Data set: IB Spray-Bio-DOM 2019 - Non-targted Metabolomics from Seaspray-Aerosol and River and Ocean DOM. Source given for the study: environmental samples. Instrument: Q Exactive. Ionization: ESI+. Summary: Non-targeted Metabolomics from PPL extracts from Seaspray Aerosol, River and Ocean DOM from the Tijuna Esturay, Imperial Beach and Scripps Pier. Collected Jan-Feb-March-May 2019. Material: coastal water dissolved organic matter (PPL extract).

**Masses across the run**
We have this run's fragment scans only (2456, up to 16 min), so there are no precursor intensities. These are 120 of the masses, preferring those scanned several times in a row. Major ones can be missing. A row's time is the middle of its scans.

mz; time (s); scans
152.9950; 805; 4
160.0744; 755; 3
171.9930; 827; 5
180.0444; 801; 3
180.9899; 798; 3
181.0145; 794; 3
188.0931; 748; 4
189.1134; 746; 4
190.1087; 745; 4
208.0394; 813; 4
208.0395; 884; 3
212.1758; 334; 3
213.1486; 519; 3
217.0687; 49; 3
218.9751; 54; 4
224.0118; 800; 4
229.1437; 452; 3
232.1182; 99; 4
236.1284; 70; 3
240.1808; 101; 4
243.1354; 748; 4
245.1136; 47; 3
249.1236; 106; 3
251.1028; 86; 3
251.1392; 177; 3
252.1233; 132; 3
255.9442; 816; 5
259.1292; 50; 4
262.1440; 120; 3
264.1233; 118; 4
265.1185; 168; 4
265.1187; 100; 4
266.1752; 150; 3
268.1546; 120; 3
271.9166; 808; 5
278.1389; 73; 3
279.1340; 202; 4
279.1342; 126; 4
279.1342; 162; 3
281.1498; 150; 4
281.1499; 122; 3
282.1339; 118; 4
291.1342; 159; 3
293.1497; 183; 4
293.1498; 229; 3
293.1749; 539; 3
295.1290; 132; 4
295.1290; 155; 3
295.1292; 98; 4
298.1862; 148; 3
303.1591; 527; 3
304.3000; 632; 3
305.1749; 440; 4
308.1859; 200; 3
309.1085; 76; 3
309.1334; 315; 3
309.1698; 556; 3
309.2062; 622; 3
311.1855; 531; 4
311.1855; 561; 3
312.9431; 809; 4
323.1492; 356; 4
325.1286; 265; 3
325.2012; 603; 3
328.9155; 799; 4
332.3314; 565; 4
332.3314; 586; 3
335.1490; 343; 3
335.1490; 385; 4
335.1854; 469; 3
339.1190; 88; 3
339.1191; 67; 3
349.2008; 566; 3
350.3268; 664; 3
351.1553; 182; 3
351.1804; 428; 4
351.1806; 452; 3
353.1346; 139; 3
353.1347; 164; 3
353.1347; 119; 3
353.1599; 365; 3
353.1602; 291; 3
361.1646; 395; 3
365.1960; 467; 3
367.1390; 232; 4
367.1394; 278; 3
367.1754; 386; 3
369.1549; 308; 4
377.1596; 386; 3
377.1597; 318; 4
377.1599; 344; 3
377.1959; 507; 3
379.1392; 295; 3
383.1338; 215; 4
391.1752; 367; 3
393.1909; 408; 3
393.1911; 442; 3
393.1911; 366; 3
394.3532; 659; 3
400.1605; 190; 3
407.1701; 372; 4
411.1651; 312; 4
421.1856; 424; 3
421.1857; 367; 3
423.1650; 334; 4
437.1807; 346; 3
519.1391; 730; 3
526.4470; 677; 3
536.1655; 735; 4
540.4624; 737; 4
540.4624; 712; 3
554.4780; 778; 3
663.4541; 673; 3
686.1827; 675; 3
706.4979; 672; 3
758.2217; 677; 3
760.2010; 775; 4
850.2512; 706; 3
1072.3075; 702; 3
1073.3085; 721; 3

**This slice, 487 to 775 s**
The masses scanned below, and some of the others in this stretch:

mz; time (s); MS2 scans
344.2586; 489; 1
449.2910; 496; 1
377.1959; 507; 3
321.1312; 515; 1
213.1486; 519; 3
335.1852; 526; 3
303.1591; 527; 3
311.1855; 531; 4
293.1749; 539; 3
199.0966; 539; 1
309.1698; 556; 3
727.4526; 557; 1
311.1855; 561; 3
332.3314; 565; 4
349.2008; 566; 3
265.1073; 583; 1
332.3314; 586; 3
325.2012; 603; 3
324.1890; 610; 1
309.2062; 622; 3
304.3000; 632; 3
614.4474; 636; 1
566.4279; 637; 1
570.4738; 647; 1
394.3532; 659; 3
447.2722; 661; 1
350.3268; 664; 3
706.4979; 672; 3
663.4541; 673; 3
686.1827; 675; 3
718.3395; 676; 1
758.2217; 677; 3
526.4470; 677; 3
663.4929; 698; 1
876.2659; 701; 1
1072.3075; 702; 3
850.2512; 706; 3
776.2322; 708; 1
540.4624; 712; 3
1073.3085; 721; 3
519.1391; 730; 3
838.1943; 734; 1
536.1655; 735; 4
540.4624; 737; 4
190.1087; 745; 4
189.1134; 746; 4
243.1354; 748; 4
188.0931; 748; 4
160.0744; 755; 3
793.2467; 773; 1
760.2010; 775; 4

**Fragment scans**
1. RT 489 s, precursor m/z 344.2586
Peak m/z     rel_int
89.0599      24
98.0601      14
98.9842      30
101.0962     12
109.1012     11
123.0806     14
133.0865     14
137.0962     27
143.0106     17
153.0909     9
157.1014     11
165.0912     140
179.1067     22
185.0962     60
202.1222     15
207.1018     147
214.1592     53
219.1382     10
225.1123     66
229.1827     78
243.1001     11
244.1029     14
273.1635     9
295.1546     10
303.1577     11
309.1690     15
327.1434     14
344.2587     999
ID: C22H34NO2+; most likely C22H33NO2 as [M+H]+. No structure assigned. Estimated probability 0.80.
Fragment ions:
98.0601: C5H8NO+
101.0962: C6H13O+
109.1012: C8H13+
123.0806: C8H11O+
137.0962: C9H13O+
153.0909: C9H13O2+
157.1014: C12H13+
165.0912: C10H13O2+
179.1067: C11H15O2+
185.0962: C13H13O+
202.1222: C13H16NO+
214.1592: C15H20N+
219.1382: C14H19O2+
229.1827: C16H23N+•
344.2587: precursor

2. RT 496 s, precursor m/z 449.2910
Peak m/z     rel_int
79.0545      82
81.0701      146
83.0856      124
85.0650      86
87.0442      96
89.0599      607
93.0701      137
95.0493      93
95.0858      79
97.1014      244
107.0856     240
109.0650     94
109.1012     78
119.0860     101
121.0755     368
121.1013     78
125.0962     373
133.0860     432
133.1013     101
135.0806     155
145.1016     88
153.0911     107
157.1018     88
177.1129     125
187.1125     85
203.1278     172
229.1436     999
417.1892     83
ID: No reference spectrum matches. Formula candidates: C26H41O6+, score 0.42. Fragments with one fitting formula: 157.1018 C12H13+, 153.0911 C9H13O2+, 145.1016 C11H13+, 135.0806 C9H11O+, 133.1013 C10H13+, 133.0860 C6H13O3+, 125.0962 C8H13O+, 121.1013 C9H13+, 119.0860 C9H11+, 109.1012 C8H13+, 109.0650 C7H9O+, 107.0856 C8H11+, 97.1014 C7H13+, 95.0858 C7H11+, 95.0493 C6H7O+, 93.0701 C7H9+, 89.0599 C4H9O2+, 87.0442 C4H7O2+, 85.0650 C5H9O+, 83.0856 C6H11+, 81.0701 C6H9+, 79.0545 C6H7+. Commonly read as 133.0860 (polyethylene glycol unit), 89.0599 (polyethylene glycol unit), though other structures fit.

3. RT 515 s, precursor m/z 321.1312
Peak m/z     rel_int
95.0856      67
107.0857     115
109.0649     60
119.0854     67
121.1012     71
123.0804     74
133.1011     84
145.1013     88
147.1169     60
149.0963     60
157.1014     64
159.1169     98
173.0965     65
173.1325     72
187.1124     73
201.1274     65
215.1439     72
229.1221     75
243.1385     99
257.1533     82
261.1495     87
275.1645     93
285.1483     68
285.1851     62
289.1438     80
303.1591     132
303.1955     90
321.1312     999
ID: Ion formula probably C15H22NaO6+. Estimated probability 0.54.
Fragment ions:
95.0856: C7H11+
107.0857: C8H11+
109.0649: C7H9O+
119.0854: C9H11+
121.1012: C9H13+
123.0804: C8H11O+
133.1011: C10H13+
145.1013: C11H13+
147.1169: C11H15+
149.0963: C10H13O+
157.1014: C12H13+
159.1169: C12H15+
173.0965: C12H13O+
173.1325: C13H17+
187.1124: C13H15O+
201.1274: C14H17O+
229.1221: C15H17O2+
321.1312: precursor

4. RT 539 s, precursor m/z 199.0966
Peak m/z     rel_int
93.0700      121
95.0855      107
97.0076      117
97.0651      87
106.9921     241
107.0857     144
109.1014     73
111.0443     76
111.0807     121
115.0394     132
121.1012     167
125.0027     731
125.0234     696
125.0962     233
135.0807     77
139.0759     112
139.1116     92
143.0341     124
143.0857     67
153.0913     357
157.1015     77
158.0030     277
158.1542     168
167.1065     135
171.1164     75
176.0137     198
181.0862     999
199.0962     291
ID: C10H15O4+; most likely C10H14O4 as [M+H]+. No structure assigned. Estimated probability 0.80.
Fragment ions:
93.0700: C7H9+
95.0855: C7H11+
97.0651: C6H9O+
107.0857: C8H11+ (C2H4O4 lost)
109.1014: C8H13+ (C2H2O4 lost)
111.0443: C6H7O2+ (C4H8O2 lost)
111.0807: C7H11O+ (C3H4O3 lost)
115.0394: C5H7O3+ (C5H8O lost)
121.1012: C9H13+ (CH2O4 lost)
125.0234: C6H5O3+ (C4H10O lost)
125.0962: C8H13O+ (C2H2O3 lost)
135.0807: C9H11O+ (CH2O2 + H2O lost)
139.0759: C8H11O2+ (C2H4O2 lost)
143.0341: C6H7O4+ (C4H8 lost)
153.0913: C9H13O2+ (CH2O2 lost)
181.0862: C10H13O3+ (H2O lost)
199.0962: precursor

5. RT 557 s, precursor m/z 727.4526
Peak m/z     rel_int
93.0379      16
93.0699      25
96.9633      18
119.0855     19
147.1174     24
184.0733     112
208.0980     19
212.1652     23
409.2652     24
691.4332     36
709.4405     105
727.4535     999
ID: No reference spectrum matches. No confident formula. Losses from the precursor: 2 H2O to 691.4332. Fragments with one fitting formula: 147.1174 C11H15+, 119.0855 C9H11+, 93.0699 C7H9+.

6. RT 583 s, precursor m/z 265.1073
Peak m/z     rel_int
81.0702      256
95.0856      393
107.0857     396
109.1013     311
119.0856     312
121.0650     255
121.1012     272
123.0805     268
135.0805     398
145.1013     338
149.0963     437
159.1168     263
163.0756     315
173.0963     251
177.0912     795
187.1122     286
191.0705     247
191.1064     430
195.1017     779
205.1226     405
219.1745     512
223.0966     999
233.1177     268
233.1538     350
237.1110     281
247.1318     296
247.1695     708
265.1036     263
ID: Ion formula probably C14H17O5+. Estimated probability 0.90.
Fragment ions:
81.0702: C6H9+
95.0856: C7H11+
107.0857: C8H11+
109.1013: C8H13+
119.0856: C9H11+
121.0650: C8H9O+
121.1012: C9H13+
123.0805: C8H11O+
135.0805: C9H11O+
145.1013: C11H13+
149.0963: C10H13O+
159.1168: C12H15+
163.0756: C10H11O2+
173.0963: C12H13O+ (C2H4O4 lost)
177.0912: C11H13O2+ (C3H4O3 lost)
187.1122: C13H15O+ (CH2O4 lost)
191.0705: C11H11O3+ (C3H6O2 lost)
191.1064: C12H15O2+ (C2H2O3 lost)
195.1017: C11H15O3+ (C3H2O2 lost)
223.0966: C12H15O4+ (C2H2O lost)

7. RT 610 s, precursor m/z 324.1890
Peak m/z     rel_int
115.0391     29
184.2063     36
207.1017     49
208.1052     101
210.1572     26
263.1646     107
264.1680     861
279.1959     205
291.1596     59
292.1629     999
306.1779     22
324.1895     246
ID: Composition C18H27O5+; not identified further. The selected precursor is its M+1 isotope peak.

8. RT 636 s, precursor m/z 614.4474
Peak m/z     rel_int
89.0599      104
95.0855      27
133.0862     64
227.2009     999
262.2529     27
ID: Likely CCCCCCCCCCCC(=O)OCCOCCOCCOCCOCCOCCOCCOCCOCCO or a close isomer (C30H60O11, [M+NH4]+). Estimated probability 0.72. Class: Fatty Acyls.
Fragment ions:
89.0599: C4H9O2+
133.0862: C6H13O3+
227.2009: C14H27O2+

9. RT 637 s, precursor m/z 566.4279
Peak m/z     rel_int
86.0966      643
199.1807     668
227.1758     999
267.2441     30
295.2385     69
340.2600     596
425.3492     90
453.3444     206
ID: C30H56N5O5+; most likely C30H55N5O5 as [M+H]+. No structure assigned. Estimated probability 0.97. Class: Carboxylic acids and derivatives.
Fragment ions:
86.0966: C5H12N+
199.1807: C11H23N2O+
227.1758: C12H23N2O2+
295.2385: C17H31N2O2+
340.2600: C18H34N3O3+
425.3492: C23H45N4O3+
453.3444: C24H45N4O4+
Candidates for C30H55N5O5 [M+H]+, with the chance of each:
0.19 CC(C)CC1NC(=O)C(CC(C)C)NC(=O)C(CC(C)C)NC(=O)C(CC(C)C)NC(=O)C(CC(C)C)NC1=O
0.13 Viscumamide, CCC(C)C1NC(=O)C(CC(C)C)NC(=O)C(C(C)CC)NC(=O)C(CC(C)C)NC(=O)C(CC(C)C)NC1=O
0.07 Clavatustide C, CCC(C)C1NC(=O)C(CC(C)C)NC(=O)C(CC(C)C)NC(=O)C(CC(C)C)NC(=O)C(C(C)CC)NC1=O
0.07 Cyclo-(L-Ile-Leu-Leu-Leu-Leu), CCC(C)C1NC(=O)C(CC(C)C)NC(=O)C(CC(C)C)NC(=O)C(CC(C)C)NC(=O)C(CC(C)C)NC1=O
0.54 something else

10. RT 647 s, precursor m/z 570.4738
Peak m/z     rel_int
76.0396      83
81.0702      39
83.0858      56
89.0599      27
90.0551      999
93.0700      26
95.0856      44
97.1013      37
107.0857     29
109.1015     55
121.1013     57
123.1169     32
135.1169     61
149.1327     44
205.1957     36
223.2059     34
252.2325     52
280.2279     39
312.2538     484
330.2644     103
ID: C33H64NO6+; most likely C33H63NO6 as [M+H]+. No structure assigned. Estimated probability 0.85. Class: Carboxylic acids and derivatives.
Fragment ions:
76.0396: C2H6NO2+
83.0858: C6H11+
90.0551: C3H8NO2+
95.0856: C7H11+
109.1015: C8H13+
121.1013: C9H13+
135.1169: C10H15+
149.1327: C11H17+
252.2325: C16H30NO+
312.2538: C18H34NO3+
330.2644: C18H36NO4+
Candidates for C33H63NO6 [M+H]+, with the chance of each:
0.14 COC(=O)CNC(=O)CC(CCCCCCCCCC(C)C)OC(=O)CC(O)CCCCCCCCCC(C)C (in silico)
0.03 CC(C)CCCCCCCCCCC(CC(=O)NCC(=O)O)OC(=O)CC(O)CCCCCCCCCC(C)C (in silico)
0.83 something else

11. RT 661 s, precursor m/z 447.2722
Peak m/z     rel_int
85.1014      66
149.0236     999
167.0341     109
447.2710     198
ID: [M+Na]+ of C24H40O6; a weak lead is CCCCCCCCCc1ccc(OCCOCCOCCOCC(=O)OC)cc1 or something close to it. This ion alone may not settle the call. Estimated probability 0.52.
Fragment ions:
85.1014: C6H13+
149.0236: C8H5O3+
167.0341: C8H7O4+
447.2710: precursor

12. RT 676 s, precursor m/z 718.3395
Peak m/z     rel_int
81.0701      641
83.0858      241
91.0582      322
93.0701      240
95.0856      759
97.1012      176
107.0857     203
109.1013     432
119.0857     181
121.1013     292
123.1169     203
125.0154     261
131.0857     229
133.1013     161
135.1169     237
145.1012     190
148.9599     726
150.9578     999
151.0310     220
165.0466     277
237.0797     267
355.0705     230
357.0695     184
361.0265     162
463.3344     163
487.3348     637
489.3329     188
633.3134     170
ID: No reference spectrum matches. No confident formula. Fragments with one fitting formula: 145.1012 C11H13+, 135.1169 C10H15+, 133.1013 C10H13+, 131.0857 C10H11+, 123.1169 C9H15+, 121.1013 C9H13+, 119.0857 C9H11+, 109.1013 C8H13+, 107.0857 C8H11+, 97.1012 C7H13+, 95.0856 C7H11+, 93.0701 C7H9+, 83.0858 C6H11+, 81.0701 C6H9+.

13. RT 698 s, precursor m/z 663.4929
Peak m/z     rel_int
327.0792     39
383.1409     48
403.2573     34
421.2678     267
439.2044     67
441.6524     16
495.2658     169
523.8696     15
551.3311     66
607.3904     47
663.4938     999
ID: [M+Na]+ of C36H68N2O7; a weak lead is Topostin D (D640), CCCCCCCCCCCCCC(CC(=O)NCC(=O)NC(CO)C(=O)O)OC(=O)CCCCCCCCCCCC(C)C or something close to it.

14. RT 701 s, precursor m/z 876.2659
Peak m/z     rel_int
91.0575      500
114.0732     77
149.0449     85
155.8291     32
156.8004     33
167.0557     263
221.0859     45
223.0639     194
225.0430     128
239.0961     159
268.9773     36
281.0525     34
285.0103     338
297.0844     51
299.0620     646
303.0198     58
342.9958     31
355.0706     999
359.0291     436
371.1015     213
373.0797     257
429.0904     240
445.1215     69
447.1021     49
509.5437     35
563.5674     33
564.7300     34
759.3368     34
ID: Reads as siloxane background ion. Estimated probability 0.95.

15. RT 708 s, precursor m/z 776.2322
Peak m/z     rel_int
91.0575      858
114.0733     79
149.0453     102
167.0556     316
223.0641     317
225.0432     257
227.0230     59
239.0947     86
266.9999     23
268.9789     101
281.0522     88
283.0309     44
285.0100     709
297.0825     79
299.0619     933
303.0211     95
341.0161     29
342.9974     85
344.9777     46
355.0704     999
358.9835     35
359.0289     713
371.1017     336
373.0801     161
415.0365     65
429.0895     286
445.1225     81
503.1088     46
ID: Reads as siloxane background ion. Estimated probability 0.95.

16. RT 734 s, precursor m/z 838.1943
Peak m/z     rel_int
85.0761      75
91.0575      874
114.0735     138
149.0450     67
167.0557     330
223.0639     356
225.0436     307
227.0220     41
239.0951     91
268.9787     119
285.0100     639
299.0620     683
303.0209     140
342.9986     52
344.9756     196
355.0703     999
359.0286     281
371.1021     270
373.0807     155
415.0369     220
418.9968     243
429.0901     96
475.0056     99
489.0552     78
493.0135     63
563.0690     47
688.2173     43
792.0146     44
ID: Reads as siloxane background ion. Estimated probability 0.95.

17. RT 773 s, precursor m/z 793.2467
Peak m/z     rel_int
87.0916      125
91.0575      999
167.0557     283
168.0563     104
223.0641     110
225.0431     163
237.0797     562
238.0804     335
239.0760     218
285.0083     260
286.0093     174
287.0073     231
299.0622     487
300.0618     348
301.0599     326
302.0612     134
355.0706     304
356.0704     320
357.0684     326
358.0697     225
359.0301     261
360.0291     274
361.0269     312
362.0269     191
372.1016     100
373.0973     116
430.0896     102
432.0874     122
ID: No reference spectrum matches. No confident formula. Fragments with one fitting formula: 87.0916 C4H11N2+.

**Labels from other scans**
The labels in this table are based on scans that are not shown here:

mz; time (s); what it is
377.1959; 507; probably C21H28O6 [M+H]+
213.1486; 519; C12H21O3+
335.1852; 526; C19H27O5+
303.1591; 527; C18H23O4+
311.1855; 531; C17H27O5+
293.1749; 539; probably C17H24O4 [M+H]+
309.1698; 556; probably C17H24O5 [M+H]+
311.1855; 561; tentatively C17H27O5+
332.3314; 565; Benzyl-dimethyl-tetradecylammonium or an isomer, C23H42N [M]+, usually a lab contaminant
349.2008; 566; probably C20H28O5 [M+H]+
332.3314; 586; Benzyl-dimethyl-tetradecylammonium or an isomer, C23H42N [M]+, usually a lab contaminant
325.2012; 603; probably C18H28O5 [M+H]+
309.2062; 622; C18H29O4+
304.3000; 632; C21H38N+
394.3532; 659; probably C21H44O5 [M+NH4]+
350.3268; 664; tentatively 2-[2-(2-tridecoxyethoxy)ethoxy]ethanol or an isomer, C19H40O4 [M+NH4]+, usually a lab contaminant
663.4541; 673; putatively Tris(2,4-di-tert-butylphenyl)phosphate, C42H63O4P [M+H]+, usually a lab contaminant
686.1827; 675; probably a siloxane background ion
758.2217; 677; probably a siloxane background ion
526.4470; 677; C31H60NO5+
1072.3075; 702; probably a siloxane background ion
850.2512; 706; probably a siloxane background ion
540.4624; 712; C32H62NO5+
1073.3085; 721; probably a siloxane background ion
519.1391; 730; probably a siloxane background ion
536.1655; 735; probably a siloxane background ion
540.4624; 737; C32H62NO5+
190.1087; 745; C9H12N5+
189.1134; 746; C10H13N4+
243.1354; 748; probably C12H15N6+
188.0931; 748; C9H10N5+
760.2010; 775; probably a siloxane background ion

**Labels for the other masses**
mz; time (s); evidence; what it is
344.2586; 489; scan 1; probably C22H33NO2 [M+H]+
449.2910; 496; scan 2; unlabelled
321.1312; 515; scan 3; tentatively C15H22NaO6+
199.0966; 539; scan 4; probably C10H14O4 [M+H]+
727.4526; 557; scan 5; unlabelled
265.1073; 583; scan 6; tentatively C14H17O5+
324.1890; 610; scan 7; perhaps an isotope peak of C18H27O5+
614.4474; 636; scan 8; likely CCCCCCCCCCCC(=O)OCCOCCOCCOCCOCCOCCOCCOCCOCCO or an isomer, C30H60O11 [M+NH4]+, usually a lab contaminant
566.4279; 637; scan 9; probably C30H55N5O5 [M+H]+
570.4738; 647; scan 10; probably C33H63NO6 [M+H]+
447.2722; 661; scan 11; tentatively CCCCCCCCCc1ccc(OCCOCCOCCOCC(=O)OC)cc1 or an isomer, C24H40O6 [M+Na]+, usually a lab contaminant
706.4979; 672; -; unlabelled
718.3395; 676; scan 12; unlabelled
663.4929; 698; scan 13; tentatively Topostin D (D640) or an isomer, C36H68N2O7 [M+Na]+
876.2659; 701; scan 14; probably a siloxane background ion
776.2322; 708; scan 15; probably a siloxane background ion
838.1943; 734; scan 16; probably a siloxane background ion
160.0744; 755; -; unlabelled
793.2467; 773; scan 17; unlabelled